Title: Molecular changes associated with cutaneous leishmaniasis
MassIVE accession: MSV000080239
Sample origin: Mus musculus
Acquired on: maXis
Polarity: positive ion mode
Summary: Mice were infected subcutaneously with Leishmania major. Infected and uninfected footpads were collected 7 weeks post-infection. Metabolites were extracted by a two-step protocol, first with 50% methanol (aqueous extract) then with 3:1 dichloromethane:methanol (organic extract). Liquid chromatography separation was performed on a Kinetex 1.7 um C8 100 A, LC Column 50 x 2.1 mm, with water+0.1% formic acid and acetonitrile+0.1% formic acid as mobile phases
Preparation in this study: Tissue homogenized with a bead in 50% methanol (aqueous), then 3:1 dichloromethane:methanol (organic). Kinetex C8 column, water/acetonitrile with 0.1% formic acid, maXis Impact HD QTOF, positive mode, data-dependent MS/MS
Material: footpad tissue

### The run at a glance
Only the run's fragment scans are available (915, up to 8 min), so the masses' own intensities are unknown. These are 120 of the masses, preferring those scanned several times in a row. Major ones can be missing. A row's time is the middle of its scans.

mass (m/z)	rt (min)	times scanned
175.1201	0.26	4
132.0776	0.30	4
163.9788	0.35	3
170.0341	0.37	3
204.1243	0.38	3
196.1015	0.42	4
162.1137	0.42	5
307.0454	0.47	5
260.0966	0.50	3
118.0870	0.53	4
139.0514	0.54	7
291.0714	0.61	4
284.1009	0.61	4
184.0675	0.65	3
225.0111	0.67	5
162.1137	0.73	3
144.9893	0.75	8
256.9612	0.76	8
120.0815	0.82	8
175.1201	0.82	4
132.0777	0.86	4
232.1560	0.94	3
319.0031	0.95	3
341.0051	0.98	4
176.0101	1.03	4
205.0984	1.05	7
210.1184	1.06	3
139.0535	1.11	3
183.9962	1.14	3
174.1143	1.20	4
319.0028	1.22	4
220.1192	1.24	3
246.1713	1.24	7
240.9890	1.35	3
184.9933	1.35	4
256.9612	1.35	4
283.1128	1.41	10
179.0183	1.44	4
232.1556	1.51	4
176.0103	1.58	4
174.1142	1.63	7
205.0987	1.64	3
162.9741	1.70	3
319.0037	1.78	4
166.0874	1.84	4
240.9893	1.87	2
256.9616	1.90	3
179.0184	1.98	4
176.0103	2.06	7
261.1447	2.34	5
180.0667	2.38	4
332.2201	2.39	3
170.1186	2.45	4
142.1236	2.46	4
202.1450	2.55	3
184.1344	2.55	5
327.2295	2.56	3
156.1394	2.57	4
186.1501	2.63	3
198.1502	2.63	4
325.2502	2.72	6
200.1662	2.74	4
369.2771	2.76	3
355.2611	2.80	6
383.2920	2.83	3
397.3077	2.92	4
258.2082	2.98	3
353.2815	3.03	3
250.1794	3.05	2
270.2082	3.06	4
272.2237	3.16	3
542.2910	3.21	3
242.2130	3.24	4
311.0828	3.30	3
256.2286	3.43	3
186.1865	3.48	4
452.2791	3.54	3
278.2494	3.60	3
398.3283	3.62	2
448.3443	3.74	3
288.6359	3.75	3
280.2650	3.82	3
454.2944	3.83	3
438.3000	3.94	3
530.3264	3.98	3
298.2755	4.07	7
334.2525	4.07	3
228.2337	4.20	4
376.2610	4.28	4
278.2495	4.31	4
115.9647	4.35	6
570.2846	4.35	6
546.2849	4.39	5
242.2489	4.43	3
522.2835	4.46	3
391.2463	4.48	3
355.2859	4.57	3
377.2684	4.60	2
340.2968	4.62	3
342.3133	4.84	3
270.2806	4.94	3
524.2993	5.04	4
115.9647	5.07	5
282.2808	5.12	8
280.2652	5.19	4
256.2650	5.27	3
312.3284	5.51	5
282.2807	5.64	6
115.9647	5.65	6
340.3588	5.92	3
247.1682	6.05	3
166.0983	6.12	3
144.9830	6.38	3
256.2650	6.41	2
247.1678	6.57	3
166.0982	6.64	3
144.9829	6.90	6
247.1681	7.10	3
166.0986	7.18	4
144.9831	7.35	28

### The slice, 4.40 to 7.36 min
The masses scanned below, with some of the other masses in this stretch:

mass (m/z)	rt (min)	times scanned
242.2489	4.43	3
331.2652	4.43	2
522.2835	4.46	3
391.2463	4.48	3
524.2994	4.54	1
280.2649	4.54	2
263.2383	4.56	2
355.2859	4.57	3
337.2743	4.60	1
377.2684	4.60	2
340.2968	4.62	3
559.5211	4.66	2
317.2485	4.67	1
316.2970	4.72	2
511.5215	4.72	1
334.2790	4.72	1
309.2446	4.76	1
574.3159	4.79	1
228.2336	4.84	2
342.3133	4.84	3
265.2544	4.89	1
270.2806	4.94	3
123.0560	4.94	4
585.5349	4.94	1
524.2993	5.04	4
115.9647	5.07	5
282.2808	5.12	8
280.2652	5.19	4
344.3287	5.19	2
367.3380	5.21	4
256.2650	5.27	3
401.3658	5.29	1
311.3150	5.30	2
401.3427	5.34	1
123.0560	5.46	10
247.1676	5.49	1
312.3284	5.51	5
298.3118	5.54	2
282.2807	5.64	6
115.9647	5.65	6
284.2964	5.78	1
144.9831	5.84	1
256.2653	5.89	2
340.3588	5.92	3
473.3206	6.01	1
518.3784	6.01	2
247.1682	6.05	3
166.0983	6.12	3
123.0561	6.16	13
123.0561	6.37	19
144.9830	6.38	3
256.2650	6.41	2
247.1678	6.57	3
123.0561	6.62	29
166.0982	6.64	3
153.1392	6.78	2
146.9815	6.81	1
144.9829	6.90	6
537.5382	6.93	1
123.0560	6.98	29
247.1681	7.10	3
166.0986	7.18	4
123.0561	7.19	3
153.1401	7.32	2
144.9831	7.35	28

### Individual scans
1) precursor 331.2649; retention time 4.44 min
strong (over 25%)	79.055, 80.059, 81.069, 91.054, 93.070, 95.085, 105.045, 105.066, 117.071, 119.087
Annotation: By mass alone: 95.085 C7H11+, 93.070 C7H9+, 91.054 C7H7+, 81.069 C6H9+, 79.055 C6H7+. Possible markers: 91.054 (benzyl or tropylium).

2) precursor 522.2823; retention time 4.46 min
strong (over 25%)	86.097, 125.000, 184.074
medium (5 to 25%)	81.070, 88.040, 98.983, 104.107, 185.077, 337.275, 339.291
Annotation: Tentatively the lipid LPS 18:2 (C24H44NO9P, [M+H]+).
Peaks: 81.070 C6H9+ | 86.097 C5H12N+ | 88.040 C3H6NO2+ | 98.983 H4O4P+ | 104.107 C5H14NO+ | 125.000 C2H6O4P+ | 184.074 C5H15NO4P+ | 337.275 C21H37O3+ (loss of C3H8NO6P) | 339.291 C21H39O3+ (loss of C3H6NO6P)

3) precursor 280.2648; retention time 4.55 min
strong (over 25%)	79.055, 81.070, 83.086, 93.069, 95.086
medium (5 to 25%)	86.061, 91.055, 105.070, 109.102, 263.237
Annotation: Composition C18H34NO+; not identified further.
Peaks: 79.055 C6H7+ | 81.070 C6H9+ (loss of C12H25NO) | 83.086 C6H11+ (loss of C12H23NO) | 86.061 C4H8NO+ (loss of C14H26) | 91.055 C7H7+ | 93.069 C7H9+ (loss of C11H25NO) | 95.086 C7H11+ (loss of C11H23NO) | 105.070 C8H9+ | 109.102 C8H13+ (loss of C10H21NO) | 263.237 C18H31O+ (loss of NH3)

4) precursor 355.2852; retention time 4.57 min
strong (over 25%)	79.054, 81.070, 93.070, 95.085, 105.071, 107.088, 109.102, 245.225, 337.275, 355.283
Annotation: [M+H]+ of MG 18:2, C21H38O4.
Peaks: 79.054 C6H7+ | 81.070 C6H9+ | 93.070 C7H9+ | 95.085 C7H11+ | 105.071 C8H9+ | 109.102 C8H13+ | 245.225 C18H29+ | 337.275 C21H37O3+ (loss of H2O) | 355.283 C21H39O4+ (precursor)

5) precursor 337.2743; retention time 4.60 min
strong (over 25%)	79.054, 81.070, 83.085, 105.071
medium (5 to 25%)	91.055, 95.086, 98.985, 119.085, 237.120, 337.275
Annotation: Elutes with scan 4, and the two masses fit one molecule, C21H38O4, as [M+H]+ there and [M+H-H2O]+ here. The ion is then C21H37O3+.
Peaks: 79.054 C6H7+ | 81.070 C6H9+ | 83.085 C6H11+ | 91.055 C7H7+ | 95.086 C7H11+ | 105.071 C8H9+ | 119.085 C9H11+ | 337.275 C21H37O3+ (precursor)

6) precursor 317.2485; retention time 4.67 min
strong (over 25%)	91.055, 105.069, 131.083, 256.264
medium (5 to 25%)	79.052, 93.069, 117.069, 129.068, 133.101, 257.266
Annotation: Composition C21H33O2+; not identified further. Much of the strong signal is not assigned to this ion.

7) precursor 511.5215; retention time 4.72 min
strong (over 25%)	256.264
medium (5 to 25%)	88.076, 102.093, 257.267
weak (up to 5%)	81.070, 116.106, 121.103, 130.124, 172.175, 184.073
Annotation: Composition C32H67N2O2+; not identified further. This scan alone may not settle the call.
Peaks: 81.070 C6H9+ | 88.076 C4H10NO+ | 102.093 C5H12NO+ | 256.264 C16H34NO+

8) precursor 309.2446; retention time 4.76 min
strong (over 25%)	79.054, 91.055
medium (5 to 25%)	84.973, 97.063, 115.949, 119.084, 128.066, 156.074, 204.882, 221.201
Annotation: Tentative composition C19H33O3+. Much of the strong signal is not assigned to this ion.

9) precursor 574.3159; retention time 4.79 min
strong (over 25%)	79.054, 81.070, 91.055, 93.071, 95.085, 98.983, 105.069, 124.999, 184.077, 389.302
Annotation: Tentatively the lipid LPS 22:4 (C28H48NO9P, [M+H]+).
Peaks: 79.054 C6H7+ | 81.070 C6H9+ | 91.055 C7H7+ | 93.071 C7H9+ | 95.085 C7H11+ | 98.983 H4O4P+ | 105.069 C8H9+ | 124.999 C2H6O4P+ | 184.077 C12H10NO+

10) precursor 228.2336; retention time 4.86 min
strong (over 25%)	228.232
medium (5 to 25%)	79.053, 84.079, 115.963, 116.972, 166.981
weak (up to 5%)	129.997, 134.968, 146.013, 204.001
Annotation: Tentative composition C14H30NO+.

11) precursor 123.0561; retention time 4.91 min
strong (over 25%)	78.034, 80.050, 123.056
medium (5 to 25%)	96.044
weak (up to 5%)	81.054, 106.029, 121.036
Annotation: Nicotinamide, NC(=O)c1cccnc1; C6H6N2O, [M+H]+. No standard was run. Likely class: Pyridines and derivatives.
Peaks: 78.034 C5H4N+ (loss of CH3NO) | 80.050 C5H6N+ (loss of HNCO) | 96.044 C5H6NO+ (loss of HCN) | 106.029 C6H4NO+ (loss of NH3) | 123.056 C6H7N2O+ (precursor)
Candidates for C6H6N2O [M+H]+, with the chance of each: Nicotinamide, NC(=O)c1cccnc1 0.91 | other 0.09

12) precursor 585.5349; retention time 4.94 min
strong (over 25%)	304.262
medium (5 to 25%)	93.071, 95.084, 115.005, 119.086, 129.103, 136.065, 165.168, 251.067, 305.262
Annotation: Tentative composition C36H70N2NaO2+. This ion alone may not settle the call.
Peaks: 93.071 C7H9+ | 95.084 C7H11+ | 119.086 C9H11+ | 129.103 C6H13N2O+

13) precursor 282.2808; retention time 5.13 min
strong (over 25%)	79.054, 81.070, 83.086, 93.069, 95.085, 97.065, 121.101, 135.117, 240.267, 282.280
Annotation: C18H35NO, [M+H]+: FA 18:1 amide or an isomer (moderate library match). (fatty acid amide).
Peaks: 79.054 C6H7+ | 81.070 C6H9+ | 83.086 C6H11+ (loss of C12H25NO) | 93.069 C7H9+ | 95.085 C7H11+ (loss of C11H25NO) | 121.101 C9H13+ | 135.117 C10H15+ | 240.267 C16H34N+ (loss of C2H2O) | 282.280 C18H36NO+ (precursor)

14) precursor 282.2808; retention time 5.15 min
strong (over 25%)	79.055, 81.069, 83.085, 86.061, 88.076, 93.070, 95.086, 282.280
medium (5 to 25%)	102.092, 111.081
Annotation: Composition C18H36NO+; not identified further.
Peaks: 79.055 C6H7+ | 81.069 C6H9+ | 83.085 C6H11+ (loss of C12H25NO) | 86.061 C4H8NO+ (loss of C14H28) | 88.076 C4H10NO+ (loss of C14H26) | 93.070 C7H9+ | 95.086 C7H11+ (loss of C11H25NO) | 102.092 C5H12NO+ (loss of C13H24) | 111.081 C7H11O+ (loss of C11H25N) | 282.280 C18H36NO+ (precursor)

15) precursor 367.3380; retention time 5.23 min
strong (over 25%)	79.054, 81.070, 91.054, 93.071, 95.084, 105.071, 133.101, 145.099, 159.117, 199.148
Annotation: Composition C27H43+; not identified further. Likely class: Steroids and steroid derivatives.
Peaks: 79.054 C6H7+ | 81.070 C6H9+ | 91.054 C7H7+ | 93.071 C7H9+ | 95.084 C7H11+ | 105.071 C8H9+ | 133.101 C10H13+ | 159.117 C12H15+ | 199.148 C15H19+ (loss of C12H24)

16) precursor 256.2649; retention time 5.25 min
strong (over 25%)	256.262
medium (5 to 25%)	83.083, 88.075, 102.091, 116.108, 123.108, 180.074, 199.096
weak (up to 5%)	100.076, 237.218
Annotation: Likely formula C16H33NO ([M+H]+, ion C16H34NO+). Likely class: Fatty Acyls.
Peaks: 88.075 C4H10NO+ (loss of C12H24) | 100.076 C5H10NO+ (loss of C11H24) | 102.091 C5H12NO+ (loss of C11H22) | 116.108 C6H14NO+ (loss of C10H20) | 256.262 C16H34NO+ (precursor)

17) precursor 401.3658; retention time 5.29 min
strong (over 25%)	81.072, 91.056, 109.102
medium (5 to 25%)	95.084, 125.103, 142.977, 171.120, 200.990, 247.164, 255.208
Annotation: By mass alone: 109.102 C8H13+.

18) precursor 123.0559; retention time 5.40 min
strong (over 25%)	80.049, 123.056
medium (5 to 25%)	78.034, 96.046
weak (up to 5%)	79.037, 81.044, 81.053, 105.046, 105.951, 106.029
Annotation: Composition C6H7N2O+; not identified further. Likely class: Pyridines and derivatives.
Peaks: 78.034 C5H4N+ (loss of CH3NO) | 80.049 C5H6N+ (loss of HNCO) | 105.046 C6H5N2+ (loss of H2O) | 123.056 C6H7N2O+ (precursor)

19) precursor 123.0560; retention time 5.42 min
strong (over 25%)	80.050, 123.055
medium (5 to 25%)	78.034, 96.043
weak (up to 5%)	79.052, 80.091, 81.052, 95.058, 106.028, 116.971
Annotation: Composition C6H7N2O+; not identified further. Likely class: Pyridines and derivatives.
Peaks: 78.034 C5H4N+ (loss of CH3NO) | 80.050 C5H6N+ (loss of HNCO) | 96.043 C5H6NO+ (loss of HCN) | 106.028 C6H4NO+ (loss of NH3) | 123.055 C6H7N2O+ (precursor)

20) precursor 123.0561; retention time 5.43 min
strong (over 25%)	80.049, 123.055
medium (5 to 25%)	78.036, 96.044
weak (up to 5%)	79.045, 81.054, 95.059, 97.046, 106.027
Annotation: Nicotinamide, NC(=O)c1cccnc1; C6H6N2O, [M+H]+. No standard was run. Likely class: Pyridines and derivatives.
Peaks: 80.049 C5H6N+ (loss of HNCO) | 96.044 C5H6NO+ (loss of HCN) | 123.055 C6H7N2O+ (precursor)
Candidates for C6H6N2O [M+H]+, with the chance of each: Nicotinamide, NC(=O)c1cccnc1 0.90 | other 0.10

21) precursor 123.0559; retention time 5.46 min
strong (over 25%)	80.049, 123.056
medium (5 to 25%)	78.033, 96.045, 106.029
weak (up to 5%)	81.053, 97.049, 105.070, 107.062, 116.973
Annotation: Composition C6H7N2O+; not identified further. Likely class: Pyridines and derivatives.
Peaks: 78.033 C5H4N+ (loss of CH3NO) | 80.049 C5H6N+ (loss of HNCO) | 96.045 C5H6NO+ (loss of HCN) | 106.029 C6H4NO+ (loss of NH3) | 123.056 C6H7N2O+ (precursor)

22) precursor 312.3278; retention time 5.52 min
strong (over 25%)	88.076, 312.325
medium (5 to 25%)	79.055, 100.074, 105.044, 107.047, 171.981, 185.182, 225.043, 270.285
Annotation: Tentative composition C20H42NO+.

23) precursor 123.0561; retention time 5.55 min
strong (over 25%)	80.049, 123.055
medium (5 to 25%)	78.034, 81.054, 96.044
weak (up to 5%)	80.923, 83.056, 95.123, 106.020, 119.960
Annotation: [M+H]+, C6H6N2O, NC(=O)c1cccnc1, Nicotinamide [level 2] Alternative with the same formula: Isonicotinamide (NC(=O)c1ccncc1). (Organoheterocyclic compounds > Pyridines and derivatives).
Peaks: 78.034 C5H4N+ (loss of CH3NO) | 80.049 C5H6N+ (loss of HNCO) | 96.044 C5H6NO+ (loss of HCN) | 123.055 C6H7N2O+ (precursor)

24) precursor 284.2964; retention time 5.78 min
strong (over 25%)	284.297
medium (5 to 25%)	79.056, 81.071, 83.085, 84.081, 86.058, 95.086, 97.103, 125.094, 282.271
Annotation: Composition C18H38NO+; not identified further.

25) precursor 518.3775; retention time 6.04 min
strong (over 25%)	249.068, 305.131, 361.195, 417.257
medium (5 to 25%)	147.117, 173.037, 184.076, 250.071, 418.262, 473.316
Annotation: Mass differences fit C2H7N to 473.316. By mass alone: 147.117 C11H15+.

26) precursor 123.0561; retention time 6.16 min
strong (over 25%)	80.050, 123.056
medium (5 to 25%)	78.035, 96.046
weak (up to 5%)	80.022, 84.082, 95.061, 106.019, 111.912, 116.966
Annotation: Nicotinamide, NC(=O)c1cccnc1 or a close isomer (C6H6N2O, [M+H]+). Likely class: Pyridines and derivatives.
Peaks: 78.035 C5H4N+ (loss of CH3NO) | 80.050 C5H6N+ (loss of HNCO) | 95.061 C5H7N2+ (loss of CO) | 123.056 C6H7N2O+ (precursor)
Candidates for C6H6N2O [M+H]+, with the chance of each: Nicotinamide, NC(=O)c1cccnc1 0.48 | other 0.52

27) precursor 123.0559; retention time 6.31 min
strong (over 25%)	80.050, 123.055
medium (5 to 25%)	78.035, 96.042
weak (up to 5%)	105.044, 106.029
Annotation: Nicotinamide, NC(=O)c1cccnc1; C6H6N2O, [M+H]+. No standard was run. Likely class: Pyridines and derivatives.
Peaks: 80.050 C5H6N+ (loss of HNCO) | 123.055 C6H7N2O+ (precursor)
Candidates for C6H6N2O [M+H]+, with the chance of each: Nicotinamide, NC(=O)c1cccnc1 0.90 | other 0.10

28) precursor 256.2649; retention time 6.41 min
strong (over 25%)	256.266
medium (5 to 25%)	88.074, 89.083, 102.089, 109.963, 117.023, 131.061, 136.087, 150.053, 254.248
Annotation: Composition C16H34NO+; not identified further. This scan alone may not settle the call.

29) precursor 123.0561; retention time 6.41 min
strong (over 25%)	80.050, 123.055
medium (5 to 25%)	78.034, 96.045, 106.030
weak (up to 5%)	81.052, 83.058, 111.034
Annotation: Nicotinamide, NC(=O)c1cccnc1; C6H6N2O, [M+H]+. No standard was run. Likely class: Pyridines and derivatives.
Peaks: 78.034 C5H4N+ (loss of CH3NO) | 80.050 C5H6N+ (loss of HNCO) | 96.045 C5H6NO+ (loss of HCN) | 123.055 C6H7N2O+ (precursor)
Candidates for C6H6N2O [M+H]+, with the chance of each: Nicotinamide, NC(=O)c1cccnc1 0.91 | other 0.09

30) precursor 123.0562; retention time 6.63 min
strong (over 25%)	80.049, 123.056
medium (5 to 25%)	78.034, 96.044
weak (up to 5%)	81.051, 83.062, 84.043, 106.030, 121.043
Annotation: Nicotinamide, NC(=O)c1cccnc1; C6H6N2O, [M+H]+. No standard was run. Likely class: Pyridines and derivatives.
Peaks: 78.034 C5H4N+ (loss of CH3NO) | 80.049 C5H6N+ (loss of HNCO) | 96.044 C5H6NO+ (loss of HCN) | 123.056 C6H7N2O+ (precursor)
Candidates for C6H6N2O [M+H]+, with the chance of each: Nicotinamide, NC(=O)c1cccnc1 0.90 | other 0.10

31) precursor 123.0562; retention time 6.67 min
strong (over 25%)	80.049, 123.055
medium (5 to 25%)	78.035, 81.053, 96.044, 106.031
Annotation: Nicotinamide, NC(=O)c1cccnc1; C6H6N2O, [M+H]+. No standard was run. Likely class: Pyridines and derivatives.
Peaks: 78.035 C5H4N+ (loss of CH3NO) | 80.049 C5H6N+ (loss of HNCO) | 96.044 C5H6NO+ (loss of HCN) | 123.055 C6H7N2O+ (precursor)
Candidates for C6H6N2O [M+H]+, with the chance of each: Nicotinamide, NC(=O)c1cccnc1 0.90 | other 0.10

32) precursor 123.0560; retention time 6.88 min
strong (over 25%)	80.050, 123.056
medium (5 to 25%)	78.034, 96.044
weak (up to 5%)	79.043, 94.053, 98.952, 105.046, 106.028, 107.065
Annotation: Nicotinamide, NC(=O)c1cccnc1; C6H6N2O, [M+H]+. No standard was run. Likely class: Pyridines and derivatives.
Peaks: 78.034 C5H4N+ (loss of CH3NO) | 80.050 C5H6N+ (loss of HNCO) | 96.044 C5H6NO+ (loss of HCN) | 106.028 C6H4NO+ (loss of NH3) | 123.056 C6H7N2O+ (precursor)
Candidates for C6H6N2O [M+H]+, with the chance of each: Nicotinamide, NC(=O)c1cccnc1 0.90 | other 0.10

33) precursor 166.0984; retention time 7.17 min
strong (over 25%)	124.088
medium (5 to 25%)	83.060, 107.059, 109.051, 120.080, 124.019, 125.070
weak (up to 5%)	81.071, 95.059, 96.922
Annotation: Likely formula C8H11N3O ([M+H]+, ion C8H12N3O+). Likely class: Organonitrogen compounds.
Peaks: 83.060 C4H7N2+ (loss of C4H5NO) | 95.059 C5H7N2+ (loss of C3H5NO) | 124.088 C6H10N3+ (loss of C2H2O) | 125.070 C6H9N2O+ (loss of C2H3N)

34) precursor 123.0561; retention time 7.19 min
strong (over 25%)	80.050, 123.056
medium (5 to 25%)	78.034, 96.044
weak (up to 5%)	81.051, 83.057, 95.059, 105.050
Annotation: Nicotinamide, NC(=O)c1cccnc1; C6H6N2O, [M+H]+. No standard was run. Likely class: Pyridines and derivatives.
Peaks: 78.034 C5H4N+ (loss of CH3NO) | 80.050 C5H6N+ (loss of HNCO) | 96.044 C5H6NO+ (loss of HCN) | 123.056 C6H7N2O+ (precursor)
Candidates for C6H6N2O [M+H]+, with the chance of each: Nicotinamide, NC(=O)c1cccnc1 0.90 | other 0.10

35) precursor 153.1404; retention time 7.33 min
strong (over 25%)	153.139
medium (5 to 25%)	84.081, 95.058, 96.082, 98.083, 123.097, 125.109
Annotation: Composition C9H17N2+; not identified further. Likely class: Azepanes.
Peaks: 84.081 C5H10N+ (loss of C4H7N) | 96.082 C6H10N+ (loss of C3H7N) | 153.139 C9H17N2+ (precursor)

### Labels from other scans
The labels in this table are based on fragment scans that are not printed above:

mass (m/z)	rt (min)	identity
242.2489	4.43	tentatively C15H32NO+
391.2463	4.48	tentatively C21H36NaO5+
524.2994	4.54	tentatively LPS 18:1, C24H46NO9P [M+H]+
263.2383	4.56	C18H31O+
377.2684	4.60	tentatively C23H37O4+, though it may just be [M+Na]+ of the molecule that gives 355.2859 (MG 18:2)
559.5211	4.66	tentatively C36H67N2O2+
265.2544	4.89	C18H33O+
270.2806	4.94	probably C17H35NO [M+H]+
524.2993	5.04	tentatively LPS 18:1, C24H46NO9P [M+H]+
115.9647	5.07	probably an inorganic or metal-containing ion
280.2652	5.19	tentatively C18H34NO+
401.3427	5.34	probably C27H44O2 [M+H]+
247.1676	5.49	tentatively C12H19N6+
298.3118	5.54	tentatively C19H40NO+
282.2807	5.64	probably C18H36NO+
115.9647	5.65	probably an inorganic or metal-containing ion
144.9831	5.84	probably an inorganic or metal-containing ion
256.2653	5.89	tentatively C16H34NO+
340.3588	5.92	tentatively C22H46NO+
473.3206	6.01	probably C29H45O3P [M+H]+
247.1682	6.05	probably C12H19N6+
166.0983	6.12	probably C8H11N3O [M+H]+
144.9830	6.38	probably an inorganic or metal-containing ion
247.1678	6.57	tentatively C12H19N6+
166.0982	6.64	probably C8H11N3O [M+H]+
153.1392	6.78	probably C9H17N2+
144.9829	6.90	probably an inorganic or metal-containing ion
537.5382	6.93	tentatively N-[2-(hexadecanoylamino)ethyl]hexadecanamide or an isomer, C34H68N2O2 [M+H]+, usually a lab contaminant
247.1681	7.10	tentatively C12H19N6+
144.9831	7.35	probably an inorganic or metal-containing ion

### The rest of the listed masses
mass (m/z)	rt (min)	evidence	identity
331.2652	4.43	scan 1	not assigned
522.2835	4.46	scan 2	tentatively LPS 18:2, C24H44NO9P [M+H]+
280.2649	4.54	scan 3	C18H34NO+
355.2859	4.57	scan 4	MG 18:2, C21H38O4 [M+H]+
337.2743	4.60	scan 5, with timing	probably [M+H-H2O]+ of the molecule that gives 355.2859 (MG 18:2)
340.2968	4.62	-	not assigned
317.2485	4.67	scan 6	probably C21H33O2+ (the spectrum may be mixed)
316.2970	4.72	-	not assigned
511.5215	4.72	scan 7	probably C32H67N2O2+
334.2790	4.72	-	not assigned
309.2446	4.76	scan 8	tentatively C19H33O3+ (the spectrum may be mixed)
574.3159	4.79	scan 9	tentatively LPS 22:4, C28H48NO9P [M+H]+
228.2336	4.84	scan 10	tentatively C14H30NO+
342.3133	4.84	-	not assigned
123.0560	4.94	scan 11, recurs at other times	Nicotinamide, C6H6N2O [M+H]+ (perhaps background, or a peak's tail)
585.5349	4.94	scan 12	tentatively C36H70N2NaO2+
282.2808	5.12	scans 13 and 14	tentatively FA 18:1 amide or an isomer, C18H35NO [M+H]+, usually a lab contaminant
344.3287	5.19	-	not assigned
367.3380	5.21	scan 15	C27H43+
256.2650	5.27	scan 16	probably C16H33NO [M+H]+
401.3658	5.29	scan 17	not assigned
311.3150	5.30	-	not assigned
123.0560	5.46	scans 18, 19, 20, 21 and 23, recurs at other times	Nicotinamide, C6H6N2O [M+H]+ (perhaps background, or a peak's tail)
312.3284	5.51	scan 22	tentatively C20H42NO+
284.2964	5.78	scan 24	probably C18H38NO+
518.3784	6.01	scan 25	not assigned
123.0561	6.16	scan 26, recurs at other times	Nicotinamide or an isomer, C6H6N2O [M+H]+ (perhaps background, or a peak's tail)
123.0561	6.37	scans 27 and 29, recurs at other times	Nicotinamide, C6H6N2O [M+H]+ (perhaps background, or a peak's tail)
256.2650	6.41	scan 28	probably C16H34NO+
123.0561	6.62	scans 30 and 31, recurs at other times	Nicotinamide, C6H6N2O [M+H]+ (perhaps background, or a peak's tail)
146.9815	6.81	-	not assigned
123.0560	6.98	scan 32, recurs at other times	Nicotinamide, C6H6N2O [M+H]+ (perhaps background, or a peak's tail)
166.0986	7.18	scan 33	probably C8H11N3O [M+H]+
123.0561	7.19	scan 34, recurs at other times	Nicotinamide, C6H6N2O [M+H]+ (perhaps background, or a peak's tail)
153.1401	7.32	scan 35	C9H17N2+

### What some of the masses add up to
- At 4.57 min, 2 masses probably come from one molecule, MG 18:2 (C21H38O4): 355.2859 [M+H]+ and 337.2743 [M+H-H2O]+.